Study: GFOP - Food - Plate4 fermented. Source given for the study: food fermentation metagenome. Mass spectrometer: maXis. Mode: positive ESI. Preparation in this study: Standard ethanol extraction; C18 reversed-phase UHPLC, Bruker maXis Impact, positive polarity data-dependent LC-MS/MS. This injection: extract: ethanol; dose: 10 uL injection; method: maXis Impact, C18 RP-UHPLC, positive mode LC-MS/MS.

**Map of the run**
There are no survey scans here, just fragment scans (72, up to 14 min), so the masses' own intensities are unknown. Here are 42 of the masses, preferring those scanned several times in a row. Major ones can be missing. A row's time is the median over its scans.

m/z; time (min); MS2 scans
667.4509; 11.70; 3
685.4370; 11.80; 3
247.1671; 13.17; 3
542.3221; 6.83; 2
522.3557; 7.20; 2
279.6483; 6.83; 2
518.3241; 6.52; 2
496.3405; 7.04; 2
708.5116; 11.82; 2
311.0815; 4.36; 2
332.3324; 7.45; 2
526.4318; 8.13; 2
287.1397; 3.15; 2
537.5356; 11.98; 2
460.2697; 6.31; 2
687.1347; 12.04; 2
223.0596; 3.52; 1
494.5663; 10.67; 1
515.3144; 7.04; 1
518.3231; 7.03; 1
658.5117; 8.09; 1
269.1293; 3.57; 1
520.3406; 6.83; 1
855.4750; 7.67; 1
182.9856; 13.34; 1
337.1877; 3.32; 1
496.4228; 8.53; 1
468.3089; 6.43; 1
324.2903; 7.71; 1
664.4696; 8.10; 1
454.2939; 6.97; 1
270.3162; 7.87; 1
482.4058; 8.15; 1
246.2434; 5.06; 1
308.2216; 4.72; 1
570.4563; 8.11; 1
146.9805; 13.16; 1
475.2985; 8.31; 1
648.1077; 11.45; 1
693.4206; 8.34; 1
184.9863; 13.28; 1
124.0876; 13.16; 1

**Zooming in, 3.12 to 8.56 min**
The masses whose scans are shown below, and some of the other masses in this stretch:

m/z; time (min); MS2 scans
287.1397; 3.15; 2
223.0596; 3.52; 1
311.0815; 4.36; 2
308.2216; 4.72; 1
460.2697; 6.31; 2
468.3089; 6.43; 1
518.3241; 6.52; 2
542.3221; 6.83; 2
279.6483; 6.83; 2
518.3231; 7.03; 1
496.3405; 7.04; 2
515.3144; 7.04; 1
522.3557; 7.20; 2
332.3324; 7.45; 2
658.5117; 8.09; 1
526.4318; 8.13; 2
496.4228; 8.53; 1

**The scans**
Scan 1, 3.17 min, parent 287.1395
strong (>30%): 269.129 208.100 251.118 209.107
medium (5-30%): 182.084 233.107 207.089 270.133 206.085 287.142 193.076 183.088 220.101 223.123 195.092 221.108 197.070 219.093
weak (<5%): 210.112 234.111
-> Ion C16H19N2O3+, likely [M+H]+ of C16H18N2O3; structure open. Class: Harmala alkaloids.
Structure candidates for C16H18N2O3 [M+H]+, most likely first:
  0.07 5-(9H-pyrido[3,4-b]indol-1-yl)pentane-1,2,5-triol, OCC(O)CCC(O)c1nccc2c1[nH]c1ccccc12 (in silico)
  0.05 CC(C(O)CO)C(O)c1nccc2c1[nH]c1ccccc12 (in silico)
  0.03 OCC(O)C(O)CCc1nccc2c1[nH]c1ccccc12 (in silico)
  0.85 something else

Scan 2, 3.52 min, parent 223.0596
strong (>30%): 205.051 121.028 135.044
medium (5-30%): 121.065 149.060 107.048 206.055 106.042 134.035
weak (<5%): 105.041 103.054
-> Ion C11H11O5+, likely [M+H]+ of C11H10O5; structure open.

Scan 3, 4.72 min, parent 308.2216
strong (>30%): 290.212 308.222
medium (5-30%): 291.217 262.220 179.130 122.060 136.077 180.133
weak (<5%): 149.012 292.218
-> Ion C18H30NO3+, likely [M+H]+ of C18H29NO3; structure open.
Structure candidates for C18H29NO3 [M+H]+, most likely first:
  0.06 1-hydroxy-12-(5-hydroxy-6-methylpyridin-2-yl)dodecan-6-one, Cc1nc(CCCCCCC(=O)CCCCCO)ccc1O
  0.04 12-(4-hydroxyanilino)dodecanoic acid, O=C(O)CCCCCCCCCCCNc1ccc(O)cc1
  0.03 O=C(O)CC1(CN2CC3(CCCCC3)CC2=O)CCCCC1
  0.87 something else

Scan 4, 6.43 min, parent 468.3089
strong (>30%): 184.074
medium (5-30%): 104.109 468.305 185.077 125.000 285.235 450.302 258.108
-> The ion is C22H47NO7P+. Class: Glycerophospholipids.

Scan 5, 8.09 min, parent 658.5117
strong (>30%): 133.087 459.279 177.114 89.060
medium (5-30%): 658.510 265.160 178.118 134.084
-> The ion is C33H72NO11+. Class: Organooxygen compounds.

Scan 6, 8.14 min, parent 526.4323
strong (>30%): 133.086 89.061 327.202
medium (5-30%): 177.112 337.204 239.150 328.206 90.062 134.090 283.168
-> Ion C27H60NO8+, likely [M+NH4]+ of C27H56O8; structure open. Class: Organooxygen compounds.
Structure candidates for C27H56O8 [M+NH4]+, most likely first:
  0.19 CCCCCCCCCCCCCOCCOCCOCCOCCOCCOCCOCCO
  0.10 CCCCCCCCCCCC(C)OCCOCCOCCOCCOCCOCCOCCO (in silico)
  0.71 something else

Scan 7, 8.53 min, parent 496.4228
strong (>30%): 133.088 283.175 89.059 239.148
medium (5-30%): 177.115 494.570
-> The ion is C26H58NO7+. Class: Organooxygen compounds.

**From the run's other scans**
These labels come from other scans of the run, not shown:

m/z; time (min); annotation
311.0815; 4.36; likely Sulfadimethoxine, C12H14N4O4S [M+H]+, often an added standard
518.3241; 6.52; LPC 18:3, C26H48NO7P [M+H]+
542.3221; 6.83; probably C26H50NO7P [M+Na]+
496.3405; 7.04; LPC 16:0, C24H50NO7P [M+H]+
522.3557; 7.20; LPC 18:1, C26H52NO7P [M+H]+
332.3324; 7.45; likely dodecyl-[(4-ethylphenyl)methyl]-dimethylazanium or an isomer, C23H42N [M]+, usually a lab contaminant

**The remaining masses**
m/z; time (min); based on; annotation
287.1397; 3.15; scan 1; probably C16H18N2O3 [M+H]+
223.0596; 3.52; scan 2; probably C11H10O5 [M+H]+
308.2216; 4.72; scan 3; probably C18H29NO3 [M+H]+
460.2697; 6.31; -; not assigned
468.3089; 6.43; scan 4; C22H47NO7P+
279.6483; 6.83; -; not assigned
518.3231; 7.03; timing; probably [M+Na]+ of the molecule that gives 496.3405 (LPC 16:0)
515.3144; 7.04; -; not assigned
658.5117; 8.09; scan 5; C33H72NO11+
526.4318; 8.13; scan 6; probably C27H56O8 [M+NH4]+
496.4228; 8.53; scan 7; C26H58NO7+

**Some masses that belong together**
- At 7.04 min, 2 masses probably come from one molecule, LPC 16:0 (C24H50NO7P): 496.3405 [M+H]+ and 518.3231 [M+Na]+.